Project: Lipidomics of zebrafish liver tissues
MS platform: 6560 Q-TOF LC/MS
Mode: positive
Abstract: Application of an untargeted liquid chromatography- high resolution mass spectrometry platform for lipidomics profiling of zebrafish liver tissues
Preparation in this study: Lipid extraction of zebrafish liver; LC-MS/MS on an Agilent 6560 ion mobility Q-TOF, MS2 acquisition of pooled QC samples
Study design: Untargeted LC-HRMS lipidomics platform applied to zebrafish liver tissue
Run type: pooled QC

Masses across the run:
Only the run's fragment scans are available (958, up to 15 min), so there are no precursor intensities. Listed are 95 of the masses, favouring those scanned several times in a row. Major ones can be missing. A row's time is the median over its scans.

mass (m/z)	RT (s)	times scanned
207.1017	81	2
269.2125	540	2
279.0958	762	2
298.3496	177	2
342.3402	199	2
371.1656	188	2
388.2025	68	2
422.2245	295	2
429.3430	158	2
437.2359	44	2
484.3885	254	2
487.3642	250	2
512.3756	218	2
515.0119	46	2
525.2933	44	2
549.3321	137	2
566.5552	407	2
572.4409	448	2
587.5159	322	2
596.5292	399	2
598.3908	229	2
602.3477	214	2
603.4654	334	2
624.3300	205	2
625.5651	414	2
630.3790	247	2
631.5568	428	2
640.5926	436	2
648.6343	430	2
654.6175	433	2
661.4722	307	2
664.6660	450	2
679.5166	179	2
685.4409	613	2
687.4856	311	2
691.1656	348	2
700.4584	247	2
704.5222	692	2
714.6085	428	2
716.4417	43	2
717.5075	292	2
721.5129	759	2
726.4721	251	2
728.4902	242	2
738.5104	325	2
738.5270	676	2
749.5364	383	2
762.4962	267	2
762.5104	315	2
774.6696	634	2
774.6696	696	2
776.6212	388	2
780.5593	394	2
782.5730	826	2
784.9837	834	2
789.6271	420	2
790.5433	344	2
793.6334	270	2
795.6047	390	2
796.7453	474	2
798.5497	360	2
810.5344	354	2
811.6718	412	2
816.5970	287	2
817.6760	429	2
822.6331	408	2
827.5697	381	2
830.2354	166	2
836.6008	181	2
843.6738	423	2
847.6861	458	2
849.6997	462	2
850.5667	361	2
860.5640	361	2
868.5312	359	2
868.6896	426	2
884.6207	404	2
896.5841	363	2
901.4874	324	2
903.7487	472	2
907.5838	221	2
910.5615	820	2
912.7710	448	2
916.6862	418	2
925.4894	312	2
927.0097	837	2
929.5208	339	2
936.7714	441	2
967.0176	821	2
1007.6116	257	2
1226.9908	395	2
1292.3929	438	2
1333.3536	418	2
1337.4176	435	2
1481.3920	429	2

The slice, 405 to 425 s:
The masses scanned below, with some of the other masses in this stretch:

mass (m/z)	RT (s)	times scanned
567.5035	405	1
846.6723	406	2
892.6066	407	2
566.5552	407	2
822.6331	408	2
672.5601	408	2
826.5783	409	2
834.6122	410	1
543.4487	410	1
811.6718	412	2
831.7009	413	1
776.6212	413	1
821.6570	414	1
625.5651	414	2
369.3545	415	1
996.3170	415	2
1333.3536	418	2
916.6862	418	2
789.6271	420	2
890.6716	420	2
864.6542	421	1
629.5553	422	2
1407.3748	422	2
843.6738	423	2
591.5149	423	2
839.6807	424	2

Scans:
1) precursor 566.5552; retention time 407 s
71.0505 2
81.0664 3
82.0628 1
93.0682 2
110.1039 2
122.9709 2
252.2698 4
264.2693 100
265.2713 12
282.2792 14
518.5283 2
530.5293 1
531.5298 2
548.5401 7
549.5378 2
ceramide; Cer 18:1;O2/18:0; C36H71NO3; [M+H]+.
Peaks: m/z 252.2698 C17H34N+; m/z 264.2693 C18H34N+; m/z 282.2792 C18H36NO+; m/z 548.5401 C36H70NO2+ (loss of H2O)

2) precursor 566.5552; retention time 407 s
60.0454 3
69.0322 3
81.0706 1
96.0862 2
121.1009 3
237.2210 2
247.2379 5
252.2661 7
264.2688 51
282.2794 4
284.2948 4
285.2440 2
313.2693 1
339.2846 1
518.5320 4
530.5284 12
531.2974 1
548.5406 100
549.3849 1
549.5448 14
ceramide; Cer 18:1;O2/18:0; C36H71NO3; [M+H]+. Double-bond positions are not determined.
Peaks: m/z 264.2688 C18H34N+; m/z 284.2948 C18H38NO+; m/z 530.5284 C36H68NO+ (loss of 2 H2O); m/z 548.5406 C36H70NO2+ (loss of H2O)

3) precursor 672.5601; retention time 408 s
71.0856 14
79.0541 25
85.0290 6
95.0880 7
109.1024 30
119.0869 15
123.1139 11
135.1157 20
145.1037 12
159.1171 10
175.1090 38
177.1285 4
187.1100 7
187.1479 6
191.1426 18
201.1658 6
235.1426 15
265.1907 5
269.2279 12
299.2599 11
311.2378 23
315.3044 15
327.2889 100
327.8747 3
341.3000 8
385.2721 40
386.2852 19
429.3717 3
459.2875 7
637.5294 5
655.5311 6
Tentative composition C42H74NO5+.
Peaks: m/z 71.0856 C5H11+; m/z 79.0541 C6H7+; m/z 85.0290 C4H5O2+; m/z 135.1157 C10H15+; m/z 159.1171 C12H15+; m/z 187.1479 C14H19+; m/z 191.1426 C13H19O+; m/z 269.2279 C20H29+; m/z 299.2599 C21H33N+•; m/z 311.2378 C22H31O+; m/z 315.3044 C23H39+; m/z 327.2889 C20H39O3+; m/z 385.2721 C25H37O3+; m/z 655.5311 C42H71O5+ (loss of NH3)

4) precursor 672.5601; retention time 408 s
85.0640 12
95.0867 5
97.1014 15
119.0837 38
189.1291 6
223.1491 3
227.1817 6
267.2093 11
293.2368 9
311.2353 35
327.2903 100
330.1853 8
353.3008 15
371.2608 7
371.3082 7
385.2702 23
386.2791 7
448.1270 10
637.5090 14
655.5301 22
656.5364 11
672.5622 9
Tentative composition C42H74NO5+.
Peaks: m/z 85.0640 C5H9O+; m/z 97.1014 C7H13+; m/z 267.2093 C20H27+; m/z 311.2353 C22H31O+; m/z 327.2903 C20H39O3+; m/z 655.5301 C42H71O5+ (loss of NH3); m/z 656.5364 C42H72O5+•; m/z 672.5622 C42H74NO5+ precursor

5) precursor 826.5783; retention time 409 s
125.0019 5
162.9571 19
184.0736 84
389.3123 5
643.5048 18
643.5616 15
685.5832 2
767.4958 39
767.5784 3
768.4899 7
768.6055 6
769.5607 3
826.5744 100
Likely the lipid PC 36:1 (C44H86NO8P, [M+K]+). This ion alone may not settle the call. Confidence 0.75.
Peaks: m/z 643.5616 C42H75O4+; m/z 767.4958 C41H77KO8P+ (loss of C3H9N); m/z 768.4899 C40H76KNO8P+ (loss of C4H10); m/z 826.5744 C44H86KNO8P+ precursor

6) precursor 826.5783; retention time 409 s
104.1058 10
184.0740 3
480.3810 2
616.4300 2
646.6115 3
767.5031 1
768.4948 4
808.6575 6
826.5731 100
Tentative composition C47H82NNaO7P+. This ion alone may not settle the call. Confidence 0.67.
Peaks: m/z 104.1058 C5H14NO+; m/z 646.6115 C42H80NO3+; m/z 768.4948 C43H72NNaO7P+ (loss of C4H10); m/z 826.5731 C47H82NNaO7P+ precursor

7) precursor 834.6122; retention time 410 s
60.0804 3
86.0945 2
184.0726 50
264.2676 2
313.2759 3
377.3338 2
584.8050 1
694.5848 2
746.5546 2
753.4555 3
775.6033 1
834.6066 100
Level 3: PC 40:6 | C48H84NO8P | [M+H]+. Only the total of carbons and double bonds is known.
Peaks: m/z 60.0804 C3H10N+; m/z 184.0726 C5H15NO4P+; m/z 264.2676 C18H34N+; m/z 834.6066 C48H85NO8P+ precursor

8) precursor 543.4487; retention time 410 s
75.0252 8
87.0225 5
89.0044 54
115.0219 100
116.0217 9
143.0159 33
Tentatively dodecyl 3-(3-oxo-3-tetradecoxypropyl)sulfanylpropanoate, CCCCCCCCCCCCCCOC(=O)CCSCCC(=O)OCCCCCCCCCCCC or a related isomer (C32H62O4S, [M+H]+). A better scan would help confirm this. Confidence 0.63.
Peaks: m/z 75.0252 C3H7S+; m/z 89.0044 C3H5OS+; m/z 115.0219 C5H7OS+; m/z 143.0159 C6H7O2S+

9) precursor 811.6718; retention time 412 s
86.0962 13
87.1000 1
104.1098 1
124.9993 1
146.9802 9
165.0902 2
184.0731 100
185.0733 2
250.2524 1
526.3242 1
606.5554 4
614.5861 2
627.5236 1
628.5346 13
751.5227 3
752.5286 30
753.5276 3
Lipid SM 42:3;O2 (C47H91N2O6P, [M+H]+); chains and positions are not fixed. Confidence 0.97.
Peaks: m/z 86.0962 C5H12N+; m/z 184.0731 C5H15NO4P+

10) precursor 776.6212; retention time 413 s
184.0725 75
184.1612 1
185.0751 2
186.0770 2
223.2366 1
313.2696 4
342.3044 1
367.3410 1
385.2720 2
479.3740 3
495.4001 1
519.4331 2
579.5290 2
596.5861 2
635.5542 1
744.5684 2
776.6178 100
PC 35:0, C43H86NO8P, [M+H]+; phosphatidylcholine by its class-specific fragments.
Peaks: m/z 184.0725 C5H15NO4P+; m/z 776.6178 C43H87NO8P+ precursor

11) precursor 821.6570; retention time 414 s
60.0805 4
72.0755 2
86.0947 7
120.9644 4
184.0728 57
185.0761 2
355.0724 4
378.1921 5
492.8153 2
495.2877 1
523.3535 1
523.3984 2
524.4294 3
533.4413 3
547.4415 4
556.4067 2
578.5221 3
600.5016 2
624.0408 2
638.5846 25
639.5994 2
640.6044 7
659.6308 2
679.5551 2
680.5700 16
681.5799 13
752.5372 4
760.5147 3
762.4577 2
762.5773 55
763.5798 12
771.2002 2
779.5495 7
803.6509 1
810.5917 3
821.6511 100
The ion is C46H91N2NaO6P+. Confidence 0.97.
Peaks: m/z 60.0805 C3H10N+; m/z 533.4413 C29H62N2O4P+; m/z 640.6044 C43H78NO2+; m/z 762.5773 C43H82NNaO6P+ (loss of C3H9N); m/z 821.6511 C46H91N2NaO6P+ precursor

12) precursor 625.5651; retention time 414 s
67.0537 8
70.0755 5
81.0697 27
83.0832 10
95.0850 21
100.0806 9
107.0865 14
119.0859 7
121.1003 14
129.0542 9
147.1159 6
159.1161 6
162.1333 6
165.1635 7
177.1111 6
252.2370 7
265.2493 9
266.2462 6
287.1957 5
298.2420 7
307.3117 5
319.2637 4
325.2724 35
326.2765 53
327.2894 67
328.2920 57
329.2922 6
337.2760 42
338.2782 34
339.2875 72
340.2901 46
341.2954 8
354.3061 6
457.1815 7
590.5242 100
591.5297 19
Tentative composition C38H74NO5+. What was isolated is the M+1 isotope of that ion. Confidence 0.69.

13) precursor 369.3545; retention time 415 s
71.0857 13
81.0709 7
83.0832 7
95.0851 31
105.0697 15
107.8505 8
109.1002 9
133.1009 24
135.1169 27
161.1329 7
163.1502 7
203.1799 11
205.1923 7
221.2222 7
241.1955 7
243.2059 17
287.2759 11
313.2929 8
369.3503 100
The ion is C27H45+. Confidence 0.94.
Peaks: m/z 71.0857 C5H11+; m/z 95.0851 C7H11+; m/z 105.0697 C8H9+; m/z 109.1002 C8H13+; m/z 133.1009 C10H13+; m/z 135.1169 C10H15+; m/z 161.1329 C12H17+; m/z 203.1799 C15H23+; m/z 241.1955 C18H25+; m/z 369.3503 C27H45+ precursor

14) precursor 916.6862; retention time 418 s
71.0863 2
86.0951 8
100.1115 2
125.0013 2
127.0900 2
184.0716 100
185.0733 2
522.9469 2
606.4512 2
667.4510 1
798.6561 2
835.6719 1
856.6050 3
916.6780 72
[M+H]+ of PC 46:7, C54H94NO8P (rule-based lipid annotation).
Peaks: m/z 916.6780 C54H95NO8P+ precursor

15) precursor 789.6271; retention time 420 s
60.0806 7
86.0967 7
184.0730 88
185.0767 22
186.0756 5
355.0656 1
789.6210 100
Likely the lipid PC 36:1 (C44H86NO8P, [M+H]+). What was isolated is the M+1 isotope of that ion. Confidence 0.89.

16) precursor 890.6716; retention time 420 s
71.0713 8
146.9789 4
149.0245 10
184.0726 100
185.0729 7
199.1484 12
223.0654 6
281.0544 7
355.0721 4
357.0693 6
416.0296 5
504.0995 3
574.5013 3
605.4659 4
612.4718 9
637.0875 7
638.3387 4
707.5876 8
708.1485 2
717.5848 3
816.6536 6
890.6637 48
Likely formula C52H92NO8P ([M+H]+, ion C52H93NO8P+). Confidence 0.79.
Peaks: m/z 184.0726 C5H15NO4P+; m/z 199.1484 C15H19+; m/z 355.0721 C19H16O5P+; m/z 890.6637 C52H93NO8P+ precursor

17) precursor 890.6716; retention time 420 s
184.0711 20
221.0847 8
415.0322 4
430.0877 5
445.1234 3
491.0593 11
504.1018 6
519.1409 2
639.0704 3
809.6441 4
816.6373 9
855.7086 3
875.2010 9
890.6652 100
Tentative composition C52H93NO8P+.

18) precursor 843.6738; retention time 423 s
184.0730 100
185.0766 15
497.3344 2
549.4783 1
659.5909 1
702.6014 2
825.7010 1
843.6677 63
Likely the lipid PC 40:2 (C48H92NO8P, [M+H]+). What was isolated is the M+1 isotope of that ion. Confidence 0.76.

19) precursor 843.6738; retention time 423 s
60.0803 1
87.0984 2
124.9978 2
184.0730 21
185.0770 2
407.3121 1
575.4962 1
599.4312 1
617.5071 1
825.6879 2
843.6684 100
Likely the lipid PC 40:2 (C48H92NO8P, [M+H]+). What was isolated is the M+1 isotope of that ion. Confidence 0.76.

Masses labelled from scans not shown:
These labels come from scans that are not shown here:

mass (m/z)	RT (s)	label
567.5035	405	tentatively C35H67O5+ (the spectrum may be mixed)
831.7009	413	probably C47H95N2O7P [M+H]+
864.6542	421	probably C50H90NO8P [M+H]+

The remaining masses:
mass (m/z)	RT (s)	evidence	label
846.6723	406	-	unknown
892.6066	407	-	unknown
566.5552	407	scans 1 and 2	Cer 18:1;O2/18:0, C36H71NO3 [M+H]+
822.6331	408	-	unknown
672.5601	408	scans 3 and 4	tentatively C42H74NO5+
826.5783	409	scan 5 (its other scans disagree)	likely PC 36:1, C44H86NO8P [M+K]+
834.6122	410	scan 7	PC 40:6, C48H84NO8P [M+H]+
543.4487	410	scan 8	tentatively dodecyl 3-(3-oxo-3-tetradecoxypropyl)sulfanylpropanoate or an isomer, C32H62O4S [M+H]+, usually a lab contaminant
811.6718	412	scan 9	SM 42:3;O2, C47H91N2O6P [M+H]+
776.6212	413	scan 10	PC 35:0, C43H86NO8P [M+H]+
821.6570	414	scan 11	C46H91N2NaO6P+
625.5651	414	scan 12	perhaps an isotope peak of C38H74NO5+
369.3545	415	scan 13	C27H45+
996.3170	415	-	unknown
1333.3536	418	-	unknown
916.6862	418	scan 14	PC 46:7, C54H94NO8P [M+H]+
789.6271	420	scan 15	perhaps an isotope peak of C44H87NO8P+
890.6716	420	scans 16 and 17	probably C52H92NO8P [M+H]+
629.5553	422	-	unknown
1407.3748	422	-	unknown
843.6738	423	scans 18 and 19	perhaps an isotope peak of C48H93NO8P+
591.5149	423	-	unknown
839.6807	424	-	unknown